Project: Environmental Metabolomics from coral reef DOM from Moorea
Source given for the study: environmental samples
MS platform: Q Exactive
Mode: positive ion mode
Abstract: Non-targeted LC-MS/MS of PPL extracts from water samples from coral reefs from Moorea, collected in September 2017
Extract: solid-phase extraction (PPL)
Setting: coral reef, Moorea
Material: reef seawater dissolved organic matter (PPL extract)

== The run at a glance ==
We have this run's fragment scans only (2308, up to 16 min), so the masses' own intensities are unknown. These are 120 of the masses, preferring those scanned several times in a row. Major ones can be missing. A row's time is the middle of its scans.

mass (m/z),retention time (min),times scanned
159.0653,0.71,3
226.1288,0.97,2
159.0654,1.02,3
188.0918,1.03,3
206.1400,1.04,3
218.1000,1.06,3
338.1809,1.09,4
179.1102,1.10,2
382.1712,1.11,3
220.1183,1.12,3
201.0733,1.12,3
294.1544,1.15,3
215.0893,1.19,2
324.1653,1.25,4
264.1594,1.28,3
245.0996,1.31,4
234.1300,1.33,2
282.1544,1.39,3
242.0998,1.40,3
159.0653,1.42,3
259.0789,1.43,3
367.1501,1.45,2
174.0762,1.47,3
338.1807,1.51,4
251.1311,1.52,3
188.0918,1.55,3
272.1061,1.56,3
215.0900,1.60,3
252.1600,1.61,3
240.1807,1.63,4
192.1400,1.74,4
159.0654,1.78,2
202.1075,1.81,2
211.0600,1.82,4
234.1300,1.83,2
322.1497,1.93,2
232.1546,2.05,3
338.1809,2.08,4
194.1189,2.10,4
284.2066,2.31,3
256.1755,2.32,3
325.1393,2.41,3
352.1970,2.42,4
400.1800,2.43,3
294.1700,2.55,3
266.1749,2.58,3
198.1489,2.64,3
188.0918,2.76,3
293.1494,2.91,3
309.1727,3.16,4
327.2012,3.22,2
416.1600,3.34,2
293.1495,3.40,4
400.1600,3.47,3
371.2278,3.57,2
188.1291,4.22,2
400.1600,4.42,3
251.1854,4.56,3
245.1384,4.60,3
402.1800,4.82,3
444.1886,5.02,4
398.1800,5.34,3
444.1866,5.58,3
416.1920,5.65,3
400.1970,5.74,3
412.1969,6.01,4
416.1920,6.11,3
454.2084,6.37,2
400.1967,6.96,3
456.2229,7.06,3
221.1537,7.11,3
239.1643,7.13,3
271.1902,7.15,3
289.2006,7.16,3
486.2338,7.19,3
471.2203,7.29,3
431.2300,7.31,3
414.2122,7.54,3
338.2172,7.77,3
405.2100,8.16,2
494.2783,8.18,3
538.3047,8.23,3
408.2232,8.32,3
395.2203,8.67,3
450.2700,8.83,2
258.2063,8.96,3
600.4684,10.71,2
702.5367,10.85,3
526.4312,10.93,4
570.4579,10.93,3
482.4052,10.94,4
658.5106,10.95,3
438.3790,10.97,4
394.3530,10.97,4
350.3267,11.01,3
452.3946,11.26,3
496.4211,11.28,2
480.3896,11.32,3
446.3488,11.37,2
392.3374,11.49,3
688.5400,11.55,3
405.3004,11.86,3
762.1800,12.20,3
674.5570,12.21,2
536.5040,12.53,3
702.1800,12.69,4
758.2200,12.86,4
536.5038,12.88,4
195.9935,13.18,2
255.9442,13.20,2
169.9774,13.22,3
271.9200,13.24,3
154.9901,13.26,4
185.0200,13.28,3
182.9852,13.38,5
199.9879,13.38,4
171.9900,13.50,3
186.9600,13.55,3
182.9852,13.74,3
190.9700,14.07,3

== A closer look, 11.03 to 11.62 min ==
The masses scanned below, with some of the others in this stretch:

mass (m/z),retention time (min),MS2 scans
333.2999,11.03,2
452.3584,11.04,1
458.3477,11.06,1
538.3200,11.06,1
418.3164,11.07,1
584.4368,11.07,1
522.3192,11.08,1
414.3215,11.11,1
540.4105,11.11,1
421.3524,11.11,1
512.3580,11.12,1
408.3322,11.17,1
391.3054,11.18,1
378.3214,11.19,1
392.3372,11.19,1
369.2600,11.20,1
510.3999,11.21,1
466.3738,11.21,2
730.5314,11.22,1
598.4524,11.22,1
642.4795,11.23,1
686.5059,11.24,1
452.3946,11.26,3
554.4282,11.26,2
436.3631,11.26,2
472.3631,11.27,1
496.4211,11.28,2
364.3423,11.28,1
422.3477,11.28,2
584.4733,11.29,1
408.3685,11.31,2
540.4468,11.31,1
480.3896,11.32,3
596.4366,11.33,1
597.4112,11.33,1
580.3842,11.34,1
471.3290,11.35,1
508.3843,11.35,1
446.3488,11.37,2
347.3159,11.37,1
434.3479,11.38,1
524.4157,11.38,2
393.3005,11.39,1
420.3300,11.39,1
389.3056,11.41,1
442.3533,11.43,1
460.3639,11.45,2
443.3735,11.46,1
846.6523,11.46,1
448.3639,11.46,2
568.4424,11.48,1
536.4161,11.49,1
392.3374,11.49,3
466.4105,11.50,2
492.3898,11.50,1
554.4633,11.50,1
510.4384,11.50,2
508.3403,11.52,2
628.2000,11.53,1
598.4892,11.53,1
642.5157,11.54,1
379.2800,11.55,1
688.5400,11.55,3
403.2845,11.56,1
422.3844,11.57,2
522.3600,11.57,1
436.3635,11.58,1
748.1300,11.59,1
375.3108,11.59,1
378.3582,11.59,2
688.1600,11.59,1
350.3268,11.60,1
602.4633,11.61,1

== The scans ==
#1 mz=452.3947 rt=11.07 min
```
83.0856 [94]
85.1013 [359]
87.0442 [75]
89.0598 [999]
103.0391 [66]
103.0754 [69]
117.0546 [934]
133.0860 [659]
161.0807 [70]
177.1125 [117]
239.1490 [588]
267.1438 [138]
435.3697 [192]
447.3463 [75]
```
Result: C24H54NO6+; most likely C24H50O6 as [M+NH4]+. No structure assigned. Likely class: Organooxygen compounds.
Peak formulas, by exact mass: 83.0856 C6H11+; 85.1013 C6H13+; 87.0442 C4H7O2+; 103.0391 C4H7O3+; 103.0754 C5H11O2+; 117.0546 C5H9O3+; 161.0807 C7H13O4+; 239.1490 C10H23O6+; 435.3697 C24H51O6+ (loss of NH3)
Candidates for C24H50O6 [M+NH4]+, with the chance of each: 0.47 CCCCCCCCCCCCCCOCCOCCOCCOCCOCCO; 0.09 CCCCCCCCOCCOCCOCCOCCOCCOCCCCCC; 0.44 not listed

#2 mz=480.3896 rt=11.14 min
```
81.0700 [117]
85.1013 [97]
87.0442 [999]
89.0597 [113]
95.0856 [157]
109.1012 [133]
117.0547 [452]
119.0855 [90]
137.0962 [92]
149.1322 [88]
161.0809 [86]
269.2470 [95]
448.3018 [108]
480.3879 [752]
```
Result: C25H54NO7+; most likely C25H50O7 as [M+NH4]+. No structure assigned.
Peak formulas, by exact mass: 81.0700 C6H9+; 85.1013 C6H13+; 87.0442 C4H7O2+; 95.0856 C7H11+; 109.1012 C8H13+; 117.0547 C5H9O3+; 119.0855 C9H11+; 137.0962 C9H13O+; 149.1322 C11H17+; 161.0809 C7H13O4+; 480.3879 C25H54NO7+ (precursor)

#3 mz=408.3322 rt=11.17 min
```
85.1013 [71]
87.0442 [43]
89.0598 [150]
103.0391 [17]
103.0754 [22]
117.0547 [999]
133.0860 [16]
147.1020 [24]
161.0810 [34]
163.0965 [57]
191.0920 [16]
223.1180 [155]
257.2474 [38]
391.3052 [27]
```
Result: Likely methyl 2-[2-[2-(2-dodecoxyethoxy)ethoxy]ethoxy]acetate, CCCCCCCCCCCCOCCOCCOCCOCC(=O)OC or a close isomer (C21H42O6, [M+NH4]+). Likely class: Carboxylic acids and derivatives.
Peak formulas, by exact mass: 85.1013 C6H13+; 87.0442 C4H7O2+; 117.0547 C5H9O3+; 163.0965 C7H15O4+; 223.1180 C9H19O6+

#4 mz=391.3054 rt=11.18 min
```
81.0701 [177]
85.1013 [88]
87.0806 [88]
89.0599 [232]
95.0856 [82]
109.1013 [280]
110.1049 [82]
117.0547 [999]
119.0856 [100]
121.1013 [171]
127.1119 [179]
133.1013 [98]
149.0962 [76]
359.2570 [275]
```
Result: Appears at about the same time as scan 3, and the two masses fit one molecule, C21H42O6, as [M+NH4]+ there and [M+H]+ here. Without that clue: Formula candidates: C21H43O6+ 0.74. Top candidate: [M+H]+ of C21H42O6. If C21H43O6+: fragments: 149.0962 C10H13O+, 133.1013 C10H13+, 127.1119 C8H15O+, 121.1013 C9H13+, 119.0856 C9H11+, 117.0547 C5H9O3+, 109.1013 C8H13+, 95.0856 C7H11+, 87.0806 C5H11O+, 85.1013 C6H13+, 81.0701 C6H9+.

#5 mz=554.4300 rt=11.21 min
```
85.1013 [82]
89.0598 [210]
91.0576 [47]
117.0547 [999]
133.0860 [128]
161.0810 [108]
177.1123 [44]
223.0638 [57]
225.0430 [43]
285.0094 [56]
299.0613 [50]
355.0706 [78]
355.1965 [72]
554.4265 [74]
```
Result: Fragments with one fitting formula: 161.0810 C7H13O4+, 133.0860 C6H13O3+, 117.0547 C5H9O3+, 89.0598 C4H9O2+, 85.1013 C6H13+. Possible markers: 89.0598 (polyethylene glycol unit).

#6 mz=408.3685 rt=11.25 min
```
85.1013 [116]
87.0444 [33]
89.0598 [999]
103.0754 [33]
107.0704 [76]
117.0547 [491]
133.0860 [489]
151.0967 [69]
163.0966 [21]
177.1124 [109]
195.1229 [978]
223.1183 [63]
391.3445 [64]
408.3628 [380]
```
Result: C22H50NO5+; most likely C22H46O5 as [M+NH4]+. No structure assigned. Likely class: Organooxygen compounds.
Peak formulas, by exact mass: 85.1013 C6H13+; 107.0704 C4H11O3+; 117.0547 C5H9O3+; 151.0967 C6H15O4+; 195.1229 C8H19O5+
Candidates for C22H46O5 [M+NH4]+, with the chance of each: 0.49 2-[2-[2-(2-tetradecoxyethoxy)ethoxy]ethoxy]ethanol, CCCCCCCCCCCCCCOCCOCCOCCOCCO; 0.51 not listed

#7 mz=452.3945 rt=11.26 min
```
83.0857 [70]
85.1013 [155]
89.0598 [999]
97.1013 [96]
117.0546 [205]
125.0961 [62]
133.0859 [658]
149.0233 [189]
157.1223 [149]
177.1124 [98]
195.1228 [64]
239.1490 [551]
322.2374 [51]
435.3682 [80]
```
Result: Likely CCCCCCCCCCCCCCOCCOCCOCCOCCOCCO or a close isomer (C24H50O6, [M+NH4]+). Likely class: Organooxygen compounds.
Peak formulas, by exact mass: 83.0857 C6H11+; 85.1013 C6H13+; 97.1013 C7H13+; 117.0546 C5H9O3+; 125.0961 C8H13O+; 157.1223 C9H17O2+; 195.1228 C8H19O5+; 239.1490 C10H23O6+; 435.3682 C24H51O6+ (loss of NH3)

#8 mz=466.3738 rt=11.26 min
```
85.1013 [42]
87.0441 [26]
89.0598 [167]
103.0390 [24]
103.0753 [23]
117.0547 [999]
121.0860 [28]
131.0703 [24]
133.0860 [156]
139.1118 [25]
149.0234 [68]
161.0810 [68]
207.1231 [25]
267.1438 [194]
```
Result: [M+NH4]+ of C24H48O7; a weak lead is CCCCCCCCCCCCCOCCOCCOCCOCCOCC(=O)OC or something close to it. Likely class: Carboxylic acids and derivatives.
Peak formulas, by exact mass: 85.1013 C6H13+; 117.0547 C5H9O3+; 161.0810 C7H13O4+; 267.1438 C11H23O7+

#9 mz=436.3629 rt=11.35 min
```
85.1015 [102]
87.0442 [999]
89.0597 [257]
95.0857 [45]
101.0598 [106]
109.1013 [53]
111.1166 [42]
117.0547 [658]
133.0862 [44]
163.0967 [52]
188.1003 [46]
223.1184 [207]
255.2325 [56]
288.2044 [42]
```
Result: C23H50NO6+; most likely C23H46O6 as [M+NH4]+. No structure assigned. This scan alone may not settle the call.
Peak formulas, by exact mass: 85.1015 C6H13+; 87.0442 C4H7O2+; 95.0857 C7H11+; 101.0598 C5H9O2+; 109.1013 C8H13+; 111.1166 C8H15+; 117.0547 C5H9O3+; 163.0967 C7H15O4+; 223.1184 C9H19O6+
Candidates for C23H46O6 [M+NH4]+, with the chance of each: 0.36 2-[2-[2-(2-pentadecoxyethoxy)ethoxy]ethoxy]acetic acid, CCCCCCCCCCCCCCCOCCOCCOCCOCC(=O)O; 0.64 not listed

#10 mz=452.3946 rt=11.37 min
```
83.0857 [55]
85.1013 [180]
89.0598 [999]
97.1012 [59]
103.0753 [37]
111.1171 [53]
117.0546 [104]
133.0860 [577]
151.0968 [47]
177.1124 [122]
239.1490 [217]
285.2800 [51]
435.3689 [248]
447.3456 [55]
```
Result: [M+NH4]+ of C24H50O6; a weak lead is CCCCCCCCCCCCCCOCCOCCOCCOCCOCCO or something close to it. Likely class: Organooxygen compounds.
Peak formulas, by exact mass: 83.0857 C6H11+; 85.1013 C6H13+; 97.1012 C7H13+; 111.1171 C8H15+; 117.0546 C5H9O3+; 151.0968 C6H15O4+; 239.1490 C10H23O6+; 435.3689 C24H51O6+ (loss of NH3)

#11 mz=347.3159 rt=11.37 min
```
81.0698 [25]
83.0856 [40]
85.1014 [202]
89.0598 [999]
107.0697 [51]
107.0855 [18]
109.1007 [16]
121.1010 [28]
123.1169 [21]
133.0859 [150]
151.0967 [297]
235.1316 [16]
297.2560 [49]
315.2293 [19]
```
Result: Likely 2-[2-(2-tetradecoxyethoxy)ethoxy]ethanol, CCCCCCCCCCCCCCOCCOCCOCCO or a close isomer (C20H42O4, [M+H]+). Likely class: Organooxygen compounds.
Peak formulas, by exact mass: 83.0856 C6H11+; 85.1014 C6H13+; 107.0697 C4H11O3+; 151.0967 C6H15O4+

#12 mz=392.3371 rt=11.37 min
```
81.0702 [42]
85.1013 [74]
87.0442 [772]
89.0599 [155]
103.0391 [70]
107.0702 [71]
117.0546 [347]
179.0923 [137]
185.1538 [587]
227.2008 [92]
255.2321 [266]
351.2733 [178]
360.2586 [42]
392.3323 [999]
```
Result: Fragments with one fitting formula: 117.0546 C5H9O3+, 107.0702 C4H11O3+, 103.0391 C4H7O3+, 89.0599 C4H9O2+, 87.0442 C4H7O2+, 85.1013 C6H13+, 81.0702 C6H9+. Possible markers: 89.0599 (polyethylene glycol unit). Formula candidates: C21H46NO5+ 0.35.

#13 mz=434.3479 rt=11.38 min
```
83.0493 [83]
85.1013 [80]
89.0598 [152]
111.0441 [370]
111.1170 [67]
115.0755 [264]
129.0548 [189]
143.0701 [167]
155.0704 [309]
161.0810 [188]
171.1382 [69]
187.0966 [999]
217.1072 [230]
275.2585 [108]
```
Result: [M+NH4]+ of C23H44O6; a weak lead is 6-oxo-6-[2-(2-tridecoxyethoxy)ethoxy]hexanoic acid, CCCCCCCCCCCCCOCCOCCOC(=O)CCCCC(=O)O or something close to it.
Peak formulas, by exact mass: 83.0493 C5H7O+; 85.1013 C6H13+; 111.0441 C6H7O2+; 111.1170 C8H15+; 115.0755 C6H11O2+; 129.0548 C6H9O3+; 143.0701 C7H11O3+; 155.0704 C8H11O3+; 161.0810 C7H13O4+; 171.1382 C10H19O2+; 187.0966 C9H15O4+; 217.1072 C10H17O5+; 275.2585 C16H35O3+

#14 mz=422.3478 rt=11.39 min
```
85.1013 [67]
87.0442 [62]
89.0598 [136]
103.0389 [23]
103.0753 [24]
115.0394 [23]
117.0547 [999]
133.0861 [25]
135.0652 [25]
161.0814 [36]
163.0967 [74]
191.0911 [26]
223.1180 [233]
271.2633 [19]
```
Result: [M+NH4]+ of C22H44O6; a weak lead is methyl 2-[2-[2-(2-tridecoxyethoxy)ethoxy]ethoxy]acetate, CCCCCCCCCCCCCOCCOCCOCCOCC(=O)OC or something close to it. Likely class: Carboxylic acids and derivatives.
Peak formulas, by exact mass: 85.1013 C6H13+; 87.0442 C4H7O2+; 117.0547 C5H9O3+; 163.0967 C7H15O4+; 223.1180 C9H19O6+

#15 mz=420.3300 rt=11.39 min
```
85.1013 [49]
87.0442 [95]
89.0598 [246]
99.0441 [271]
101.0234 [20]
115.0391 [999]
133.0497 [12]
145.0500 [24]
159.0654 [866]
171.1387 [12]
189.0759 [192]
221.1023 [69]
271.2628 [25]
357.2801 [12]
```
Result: Fragments with one fitting formula: 159.0654 C7H11O4+, 115.0391 C5H7O3+, 99.0441 C5H7O2+, 89.0598 C4H9O2+, 87.0442 C4H7O2+. Possible markers: 89.0598 (polyethylene glycol unit).

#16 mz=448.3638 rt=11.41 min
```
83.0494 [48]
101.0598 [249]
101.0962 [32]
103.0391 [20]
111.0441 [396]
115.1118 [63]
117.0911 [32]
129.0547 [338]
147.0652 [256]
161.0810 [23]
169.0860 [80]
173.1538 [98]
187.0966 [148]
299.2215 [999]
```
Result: C24H50NO6+; most likely C24H46O6 as [M+NH4]+. No structure assigned.
Peak formulas, by exact mass: 83.0494 C5H7O+; 101.0598 C5H9O2+; 111.0441 C6H7O2+; 115.1118 C7H15O+; 129.0547 C6H9O3+; 147.0652 C6H11O4+; 169.0860 C9H13O3+; 173.1538 C10H21O2+; 187.0966 C9H15O4+

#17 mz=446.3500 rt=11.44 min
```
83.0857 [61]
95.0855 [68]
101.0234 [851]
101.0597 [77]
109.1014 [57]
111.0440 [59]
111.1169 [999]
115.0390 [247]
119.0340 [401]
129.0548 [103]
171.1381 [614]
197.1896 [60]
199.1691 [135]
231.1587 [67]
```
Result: C24H48NO6+; most likely C24H44O6 as [M+NH4]+. No structure assigned. This scan alone may not settle the call.
Peak formulas, by exact mass: 83.0857 C6H11+; 95.0855 C7H11+; 101.0234 C4H5O3+; 101.0597 C5H9O2+; 109.1014 C8H13+; 111.0440 C6H7O2+; 111.1169 C8H15+; 115.0390 C5H7O3+; 119.0340 C4H7O4+; 129.0548 C6H9O3+; 171.1381 C10H19O2+; 197.1896 C13H25O+; 199.1691 C12H23O2+; 231.1587 C12H23O4+

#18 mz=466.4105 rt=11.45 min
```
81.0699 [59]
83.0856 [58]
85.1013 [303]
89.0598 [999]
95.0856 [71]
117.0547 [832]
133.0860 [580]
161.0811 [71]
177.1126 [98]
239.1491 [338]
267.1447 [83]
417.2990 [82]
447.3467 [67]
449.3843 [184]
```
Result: [M+NH4]+ of C25H52O6; a weak lead is CCCCCCCCCCCCCCCOCCOCCOCCOCCOCCO or something close to it.
Peak formulas, by exact mass: 81.0699 C6H9+; 83.0856 C6H11+; 85.1013 C6H13+; 95.0856 C7H11+; 117.0547 C5H9O3+; 161.0811 C7H13O4+; 239.1491 C10H23O6+; 449.3843 C25H53O6+ (loss of NH3)
Candidates for C25H52O6 [M+NH4]+, with the chance of each: 0.27 CCCCCCCCCCCCCCCOCCOCCOCCOCCOCCO; 0.73 not listed

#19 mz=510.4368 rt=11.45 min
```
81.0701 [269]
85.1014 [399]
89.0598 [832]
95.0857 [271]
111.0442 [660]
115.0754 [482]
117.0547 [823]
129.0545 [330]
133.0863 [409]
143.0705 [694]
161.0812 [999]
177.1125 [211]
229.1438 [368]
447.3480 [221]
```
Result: [M+NH4]+ of C27H56O7; a weak lead is CCCCCCCCCCCCCCCOCCOCCOCCOCCOCCOCCO or something close to it.
Peak formulas, by exact mass: 81.0701 C6H9+; 85.1014 C6H13+; 95.0857 C7H11+; 111.0442 C6H7O2+; 115.0754 C6H11O2+; 117.0547 C5H9O3+; 129.0545 C6H9O3+; 143.0705 C7H11O3+; 161.0812 C7H13O4+; 229.1438 C12H21O4+
Candidates for C27H56O7 [M+NH4]+, with the chance of each: 0.27 CCCCCCCCCCCCCCCOCCOCCOCCOCCOCCOCCO; 0.73 not listed

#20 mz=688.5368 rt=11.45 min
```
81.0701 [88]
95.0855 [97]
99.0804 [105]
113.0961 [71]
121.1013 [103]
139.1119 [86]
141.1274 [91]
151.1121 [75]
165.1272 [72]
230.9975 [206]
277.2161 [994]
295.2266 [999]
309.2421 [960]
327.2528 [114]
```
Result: Tentative composition C38H74NO9+. This spectrum alone may not be enough to confirm it.
Peak formulas, by exact mass: 81.0701 C6H9+; 95.0855 C7H11+; 99.0804 C6H11O+; 113.0961 C7H13O+; 121.1013 C9H13+; 139.1119 C9H15O+; 141.1274 C9H17O+; 151.1121 C10H15O+; 165.1272 C11H17O+; 277.2161 C18H29O2+; 295.2266 C18H31O3+; 309.2421 C19H33O3+; 327.2528 C19H35O4+

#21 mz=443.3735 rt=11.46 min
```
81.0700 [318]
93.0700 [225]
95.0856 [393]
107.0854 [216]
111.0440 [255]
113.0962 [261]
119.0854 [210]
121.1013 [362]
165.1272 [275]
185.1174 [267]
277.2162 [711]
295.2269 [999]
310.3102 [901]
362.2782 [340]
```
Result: Tentative composition C26H51O5+. This ion alone may not settle the call.
Peak formulas, by exact mass: 81.0700 C6H9+; 93.0700 C7H9+; 95.0856 C7H11+; 107.0854 C8H11+; 111.0440 C6H7O2+; 113.0962 C7H13O+; 119.0854 C9H11+; 121.1013 C9H13+; 165.1272 C11H17O+; 185.1174 C10H17O3+

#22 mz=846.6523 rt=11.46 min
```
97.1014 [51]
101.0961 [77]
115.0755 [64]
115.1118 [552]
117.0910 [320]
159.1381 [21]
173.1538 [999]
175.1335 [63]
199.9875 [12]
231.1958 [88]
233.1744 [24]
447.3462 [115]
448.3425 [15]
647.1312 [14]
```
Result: C43H92NO14+; most likely C43H88O14 as [M+NH4]+. No structure assigned. Likely class: Organooxygen compounds.
Peak formulas, by exact mass: 97.1014 C7H13+; 101.0961 C6H13O+; 115.0755 C6H11O2+; 115.1118 C7H15O+; 117.0910 C6H13O2+; 173.1538 C10H21O2+; 175.1335 C9H19O3+; 231.1958 C13H27O3+; 447.3462 C28H47O4+
Candidates for C43H88O14 [M+NH4]+, with the chance of each: 0.17 CCCCOCC(C)OCC(C)OCC(C)OCC(C)OCC(C)OCC(C)OCC(C)OCC(C)OCC(C)OCC(C)OCC(C)OCC(C)OCC(C)O (in silico); 0.09 CCCCOC(C)COC(C)COC(C)COC(C)COC(C)COC(C)COC(C)COC(C)COC(C)COC(C)COC(C)COC(C)COC(C)CO; 0.74 not listed

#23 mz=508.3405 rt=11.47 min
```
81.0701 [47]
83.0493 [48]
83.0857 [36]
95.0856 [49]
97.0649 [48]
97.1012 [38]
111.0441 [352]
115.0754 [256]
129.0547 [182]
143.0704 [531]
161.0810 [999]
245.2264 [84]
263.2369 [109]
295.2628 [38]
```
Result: Formula candidates: C25H51NO7P+ 0.62. Top candidate: [M+H]+ of C25H50NO7P. If C25H51NO7P+: assigned product ions: 263.2369 C18H31O+, 245.2264 C18H29+, 161.0810 C7H13O4+, 143.0704 C7H11O3+, 129.0547 C6H9O3+, 115.0754 C6H11O2+, 111.0441 C6H7O2+, 97.0649 C6H9O+, 95.0856 C7H11+, 83.0493 C5H7O+, 81.0701 C6H9+.

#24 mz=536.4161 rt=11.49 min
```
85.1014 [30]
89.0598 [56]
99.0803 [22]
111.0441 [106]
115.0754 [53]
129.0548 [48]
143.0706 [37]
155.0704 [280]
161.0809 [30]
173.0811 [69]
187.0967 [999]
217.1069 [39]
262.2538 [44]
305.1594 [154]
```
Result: Tentative composition C28H58NO8+. This ion alone may not settle the call.
Peak formulas, by exact mass: 111.0441 C6H7O2+; 115.0754 C6H11O2+; 129.0548 C6H9O3+; 155.0704 C8H11O3+; 173.0811 C8H13O4+; 187.0967 C9H15O4+; 262.2538 C18H32N+

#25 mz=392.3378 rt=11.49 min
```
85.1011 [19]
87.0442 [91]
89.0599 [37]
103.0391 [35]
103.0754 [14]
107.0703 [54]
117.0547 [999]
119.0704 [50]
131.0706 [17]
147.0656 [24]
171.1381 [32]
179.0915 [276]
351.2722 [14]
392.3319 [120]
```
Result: C21H46NO5+; most likely C21H42O5 as [M+NH4]+. No structure assigned.
Peak formulas, by exact mass: 87.0442 C4H7O2+; 107.0703 C4H11O3+; 117.0547 C5H9O3+; 119.0704 C5H11O3+; 179.0915 C7H15O5+
Candidates for C21H42O5 [M+NH4]+, with the chance of each: 0.17 CCCCCCCCCCCCCCOCCOCCOCC(=O)OC (in silico); 0.83 not listed

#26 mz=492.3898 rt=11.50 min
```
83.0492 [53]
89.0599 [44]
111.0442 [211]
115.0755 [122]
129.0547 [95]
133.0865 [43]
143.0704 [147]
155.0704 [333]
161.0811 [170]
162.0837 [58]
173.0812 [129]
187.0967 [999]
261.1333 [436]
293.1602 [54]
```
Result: C26H54NO7+; most likely C26H50O7 as [M+NH4]+. No structure assigned.
Peak formulas, by exact mass: 83.0492 C5H7O+; 111.0442 C6H7O2+; 115.0755 C6H11O2+; 129.0547 C6H9O3+; 143.0704 C7H11O3+; 155.0704 C8H11O3+; 161.0811 C7H13O4+; 173.0812 C8H13O4+; 187.0967 C9H15O4+; 261.1333 C12H21O6+; 293.1602 C13H25O7+

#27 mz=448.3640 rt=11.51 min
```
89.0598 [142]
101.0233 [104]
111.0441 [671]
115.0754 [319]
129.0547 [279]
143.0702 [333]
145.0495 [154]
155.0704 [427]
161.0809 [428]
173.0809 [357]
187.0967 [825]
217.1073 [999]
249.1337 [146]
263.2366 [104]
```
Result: C24H50NO6+; most likely C24H46O6 as [M+NH4]+. No structure assigned. Likely class: Fatty Acyls.
Peak formulas, by exact mass: 101.0233 C4H5O3+; 111.0441 C6H7O2+; 115.0754 C6H11O2+; 129.0547 C6H9O3+; 143.0702 C7H11O3+; 145.0495 C6H9O4+; 155.0704 C8H11O3+; 161.0809 C7H13O4+; 173.0809 C8H13O4+; 187.0967 C9H15O4+; 217.1073 C10H17O5+; 249.1337 C11H21O6+

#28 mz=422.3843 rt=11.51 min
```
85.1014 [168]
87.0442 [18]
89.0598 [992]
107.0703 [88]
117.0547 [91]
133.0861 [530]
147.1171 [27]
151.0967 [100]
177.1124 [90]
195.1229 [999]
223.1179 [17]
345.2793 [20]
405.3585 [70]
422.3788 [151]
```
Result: [M+NH4]+ of C23H48O5; a weak lead is 2-[2-[2-(2-pentadecoxyethoxy)ethoxy]ethoxy]ethanol, CCCCCCCCCCCCCCCOCCOCCOCCOCCO or something close to it. Likely class: Organooxygen compounds.
Peak formulas, by exact mass: 85.1014 C6H13+; 107.0703 C4H11O3+; 117.0547 C5H9O3+; 151.0967 C6H15O4+; 195.1229 C8H19O5+; 405.3585 C23H49O5+ (loss of NH3)

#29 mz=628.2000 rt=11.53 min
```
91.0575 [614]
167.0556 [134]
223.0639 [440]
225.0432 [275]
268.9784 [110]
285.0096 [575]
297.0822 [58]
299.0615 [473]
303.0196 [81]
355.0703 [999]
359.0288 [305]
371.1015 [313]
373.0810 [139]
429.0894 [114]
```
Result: Reads as siloxane background ion.

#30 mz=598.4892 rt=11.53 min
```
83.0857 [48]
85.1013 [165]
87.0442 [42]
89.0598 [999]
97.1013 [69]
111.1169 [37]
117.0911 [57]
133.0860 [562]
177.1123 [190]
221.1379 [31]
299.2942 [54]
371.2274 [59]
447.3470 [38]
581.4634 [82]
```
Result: [M+NH4]+ of C31H64O9; a weak lead is CCCCCCCCCCCCCCCOCCOCCOCCOCCOCCOCCOCCOCCO or something close to it. Likely class: Organooxygen compounds.
Peak formulas, by exact mass: 83.0857 C6H11+; 85.1013 C6H13+; 87.0442 C4H7O2+; 97.1013 C7H13+; 117.0911 C6H13O2+; 299.2942 C19H39O2+; 371.2274 C16H35O9+; 581.4634 C31H65O9+ (loss of NH3)

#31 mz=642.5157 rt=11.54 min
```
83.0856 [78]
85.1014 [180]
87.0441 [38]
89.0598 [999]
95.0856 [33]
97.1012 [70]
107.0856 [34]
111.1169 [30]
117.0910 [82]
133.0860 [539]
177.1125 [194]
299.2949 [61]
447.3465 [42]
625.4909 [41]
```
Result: Level 3: related to the [M+NH4]+ ion of Polidocanol, CCCCCCCCCCCCOCCOCCOCCOCCOCCOCCOCCOCCOCCO, with +C3H6 (+42.0470 Da). Likely C33H68O10, observed as [M+NH4]+. The scaffold is a hypothesis.
Peak formulas, by exact mass: 83.0856 C6H11+; 85.1014 C6H13+; 87.0441 C4H7O2+; 89.0598 C4H9O2+; 97.1012 C7H13+; 111.1169 C8H15+; 117.0910 C6H13O2+; 133.0860 C6H13O3+; 177.1125 C8H17O4+; 299.2949 C19H39O2+; 625.4909 C33H69O10+ (loss of NH3)

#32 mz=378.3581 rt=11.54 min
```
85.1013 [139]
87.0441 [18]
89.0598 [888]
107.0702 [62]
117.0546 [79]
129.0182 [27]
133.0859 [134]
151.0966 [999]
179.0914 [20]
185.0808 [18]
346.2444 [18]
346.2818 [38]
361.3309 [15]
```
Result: [M+NH4]+ of C21H44O4; a weak lead is 2-[2-(2-pentadecoxyethoxy)ethoxy]ethanol, CCCCCCCCCCCCCCCOCCOCCOCCO or something close to it. Likely class: Organooxygen compounds.
Peak formulas, by exact mass: 85.1013 C6H13+; 107.0702 C4H11O3+; 117.0546 C5H9O3+; 151.0966 C6H15O4+

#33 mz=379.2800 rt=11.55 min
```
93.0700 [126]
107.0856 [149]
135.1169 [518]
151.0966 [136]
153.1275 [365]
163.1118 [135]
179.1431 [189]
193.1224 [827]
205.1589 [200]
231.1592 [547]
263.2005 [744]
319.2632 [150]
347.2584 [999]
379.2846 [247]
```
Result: Fragments with one fitting formula: 163.1118 C11H15O+, 153.1275 C10H17O+, 151.0966 C6H15O4+, 135.1169 C10H15+, 107.0856 C8H11+, 93.0700 C7H9+.

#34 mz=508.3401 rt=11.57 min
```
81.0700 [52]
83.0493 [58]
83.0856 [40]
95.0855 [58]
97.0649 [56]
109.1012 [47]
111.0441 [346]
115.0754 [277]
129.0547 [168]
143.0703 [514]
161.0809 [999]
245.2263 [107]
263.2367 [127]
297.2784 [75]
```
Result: Formula candidates: C25H51NO7P+ 0.55; C32H46NO4+ 0.14. Top candidate: [M+H]+ of C25H50NO7P. If C25H51NO7P+: peaks explained: 297.2784 C19H37O2+, 263.2367 C18H31O+, 245.2263 C18H29+, 161.0809 C7H13O4+, 143.0703 C7H11O3+, 129.0547 C6H9O3+, 115.0754 C6H11O2+, 111.0441 C6H7O2+, 109.1012 C8H13+, 97.0649 C6H9O+, 95.0855 C7H11+, 83.0856 C6H11+, 83.0493 C5H7O+, 81.0700 C6H9+.

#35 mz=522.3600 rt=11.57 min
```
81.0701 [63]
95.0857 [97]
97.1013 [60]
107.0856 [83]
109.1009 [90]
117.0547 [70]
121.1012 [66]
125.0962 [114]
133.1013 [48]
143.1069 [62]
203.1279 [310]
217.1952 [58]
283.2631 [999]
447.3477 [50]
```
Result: Fragments with one fitting formula: 143.1069 C8H15O2+, 125.0962 C8H13O+, 121.1012 C9H13+, 117.0547 C5H9O3+, 109.1009 C8H13+, 107.0856 C8H11+, 97.1013 C7H13+, 95.0857 C7H11+, 81.0701 C6H9+. Formula candidates: C33H48NO4+ 0.27.

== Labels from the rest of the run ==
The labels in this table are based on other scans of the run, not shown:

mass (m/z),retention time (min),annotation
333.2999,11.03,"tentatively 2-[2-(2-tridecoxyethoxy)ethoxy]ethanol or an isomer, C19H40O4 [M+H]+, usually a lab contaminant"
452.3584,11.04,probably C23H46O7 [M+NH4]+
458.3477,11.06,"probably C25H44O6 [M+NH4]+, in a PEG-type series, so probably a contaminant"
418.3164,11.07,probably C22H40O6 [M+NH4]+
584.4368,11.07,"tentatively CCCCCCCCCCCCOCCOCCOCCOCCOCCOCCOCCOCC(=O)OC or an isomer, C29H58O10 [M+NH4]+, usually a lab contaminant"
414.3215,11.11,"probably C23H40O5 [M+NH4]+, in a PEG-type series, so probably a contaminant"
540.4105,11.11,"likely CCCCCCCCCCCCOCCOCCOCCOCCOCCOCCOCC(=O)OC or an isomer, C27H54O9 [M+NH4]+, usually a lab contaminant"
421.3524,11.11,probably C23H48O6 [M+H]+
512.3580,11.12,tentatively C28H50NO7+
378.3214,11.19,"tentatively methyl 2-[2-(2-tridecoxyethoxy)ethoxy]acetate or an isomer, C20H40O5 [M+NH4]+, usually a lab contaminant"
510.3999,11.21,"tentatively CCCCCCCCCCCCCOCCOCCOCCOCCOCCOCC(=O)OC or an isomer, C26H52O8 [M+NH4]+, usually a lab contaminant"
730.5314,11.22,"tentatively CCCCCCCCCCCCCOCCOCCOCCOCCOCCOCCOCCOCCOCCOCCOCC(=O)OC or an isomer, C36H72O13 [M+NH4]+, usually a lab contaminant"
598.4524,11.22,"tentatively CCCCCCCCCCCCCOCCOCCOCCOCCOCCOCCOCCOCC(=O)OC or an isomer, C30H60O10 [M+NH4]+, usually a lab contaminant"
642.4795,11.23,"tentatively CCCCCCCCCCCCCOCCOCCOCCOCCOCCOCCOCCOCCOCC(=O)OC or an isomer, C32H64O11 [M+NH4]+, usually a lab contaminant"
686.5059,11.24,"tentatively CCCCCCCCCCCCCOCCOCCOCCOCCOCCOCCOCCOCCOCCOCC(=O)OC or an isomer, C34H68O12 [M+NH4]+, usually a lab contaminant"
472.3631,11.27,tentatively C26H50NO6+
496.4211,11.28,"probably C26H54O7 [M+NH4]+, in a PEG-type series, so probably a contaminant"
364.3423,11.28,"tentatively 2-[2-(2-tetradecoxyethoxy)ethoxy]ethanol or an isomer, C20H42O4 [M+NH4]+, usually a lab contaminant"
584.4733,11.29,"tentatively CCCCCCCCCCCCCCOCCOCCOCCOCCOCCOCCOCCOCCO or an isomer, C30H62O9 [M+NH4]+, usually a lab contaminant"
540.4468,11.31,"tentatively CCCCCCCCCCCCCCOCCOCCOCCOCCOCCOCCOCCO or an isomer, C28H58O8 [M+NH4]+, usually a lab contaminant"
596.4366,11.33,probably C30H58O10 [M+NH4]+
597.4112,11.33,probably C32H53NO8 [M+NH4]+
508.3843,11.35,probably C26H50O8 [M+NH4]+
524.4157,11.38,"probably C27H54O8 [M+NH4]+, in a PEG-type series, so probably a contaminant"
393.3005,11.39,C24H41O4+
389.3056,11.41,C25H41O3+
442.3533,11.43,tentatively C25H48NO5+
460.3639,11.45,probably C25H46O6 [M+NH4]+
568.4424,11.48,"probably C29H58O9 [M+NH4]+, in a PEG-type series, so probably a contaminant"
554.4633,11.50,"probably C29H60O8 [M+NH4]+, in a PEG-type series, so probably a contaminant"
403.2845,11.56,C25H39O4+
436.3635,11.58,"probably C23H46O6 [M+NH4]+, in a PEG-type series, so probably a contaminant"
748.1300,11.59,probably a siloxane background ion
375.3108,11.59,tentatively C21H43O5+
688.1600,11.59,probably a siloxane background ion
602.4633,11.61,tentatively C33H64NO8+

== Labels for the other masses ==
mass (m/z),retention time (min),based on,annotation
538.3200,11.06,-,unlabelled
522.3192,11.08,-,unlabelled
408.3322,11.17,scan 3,"likely methyl 2-[2-[2-(2-dodecoxyethoxy)ethoxy]ethoxy]acetate or an isomer, C21H42O6 [M+NH4]+, usually a lab contaminant"
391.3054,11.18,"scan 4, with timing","probably [M+H]+ of the molecule that gives 408.3322 (C21H42O6), usually a lab contaminant"
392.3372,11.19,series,"probably an ethoxylated polymer, one of a series with steps of C2H4O"
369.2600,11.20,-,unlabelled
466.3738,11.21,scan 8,"tentatively CCCCCCCCCCCCCOCCOCCOCCOCCOCC(=O)OC or an isomer, C24H48O7 [M+NH4]+, usually a lab contaminant"
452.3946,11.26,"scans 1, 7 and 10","likely CCCCCCCCCCCCCCOCCOCCOCCOCCOCCO or an isomer, C24H50O6 [M+NH4]+, usually a lab contaminant"
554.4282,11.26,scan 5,unlabelled
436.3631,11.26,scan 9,"probably C23H46O6 [M+NH4]+, in a PEG-type series, so probably a contaminant"
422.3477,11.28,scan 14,"tentatively methyl 2-[2-[2-(2-tridecoxyethoxy)ethoxy]ethoxy]acetate or an isomer, C22H44O6 [M+NH4]+, usually a lab contaminant"
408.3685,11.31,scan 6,"probably C22H46O5 [M+NH4]+, in a PEG-type series, so probably a contaminant"
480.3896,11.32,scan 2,"probably C25H50O7 [M+NH4]+, in a PEG-type series, so probably a contaminant"
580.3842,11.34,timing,probably [M+H]+ of the molecule that gives 597.4112 (C32H53NO8)
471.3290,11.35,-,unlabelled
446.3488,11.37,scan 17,probably C24H44O6 [M+NH4]+
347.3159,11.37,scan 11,"likely 2-[2-(2-tetradecoxyethoxy)ethoxy]ethanol or an isomer, C20H42O4 [M+H]+, usually a lab contaminant"
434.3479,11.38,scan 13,"tentatively 6-oxo-6-[2-(2-tridecoxyethoxy)ethoxy]hexanoic acid or an isomer, C23H44O6 [M+NH4]+, usually a lab contaminant"
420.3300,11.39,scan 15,unlabelled
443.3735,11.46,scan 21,tentatively C26H51O5+
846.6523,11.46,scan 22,probably C43H88O14 [M+NH4]+
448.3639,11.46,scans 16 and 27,probably C24H46O6 [M+NH4]+
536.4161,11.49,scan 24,tentatively C28H58NO8+
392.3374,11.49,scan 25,"probably C21H42O5 [M+NH4]+, in a PEG-type series, so probably a contaminant"
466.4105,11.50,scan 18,"tentatively CCCCCCCCCCCCCCCOCCOCCOCCOCCOCCO or an isomer, C25H52O6 [M+NH4]+, usually a lab contaminant"
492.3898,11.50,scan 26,probably C26H50O7 [M+NH4]+
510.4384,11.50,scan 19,"tentatively CCCCCCCCCCCCCCCOCCOCCOCCOCCOCCOCCO or an isomer, C27H56O7 [M+NH4]+, usually a lab contaminant"
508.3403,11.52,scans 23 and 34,unlabelled
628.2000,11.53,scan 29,probably a siloxane background ion
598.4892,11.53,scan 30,"tentatively CCCCCCCCCCCCCCCOCCOCCOCCOCCOCCOCCOCCOCCO or an isomer, C31H64O9 [M+NH4]+, usually a lab contaminant"
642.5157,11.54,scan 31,"probably C33H68O10 [M+NH4]+, in a PEG-type series, so probably a contaminant"
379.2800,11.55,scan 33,unlabelled
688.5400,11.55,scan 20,tentatively C38H74NO9+
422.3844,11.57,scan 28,"tentatively 2-[2-[2-(2-pentadecoxyethoxy)ethoxy]ethoxy]ethanol or an isomer, C23H48O5 [M+NH4]+, usually a lab contaminant"
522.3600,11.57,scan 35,unlabelled
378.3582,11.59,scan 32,"tentatively 2-[2-(2-pentadecoxyethoxy)ethoxy]ethanol or an isomer, C21H44O4 [M+NH4]+, usually a lab contaminant"
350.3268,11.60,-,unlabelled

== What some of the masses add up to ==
- At 11.17 min, 2 masses probably come from one molecule, likely methyl 2-[2-[2-(2-dodecoxyethoxy)ethoxy]ethoxy]acetate or an isomer (C21H42O6), usually a lab contaminant: 408.3322 [M+NH4]+ and 391.3054 [M+H]+.
- At 11.33 min, 2 masses probably come from one molecule, C32H53NO8: 597.4112 [M+NH4]+ and 580.3842 [M+H]+.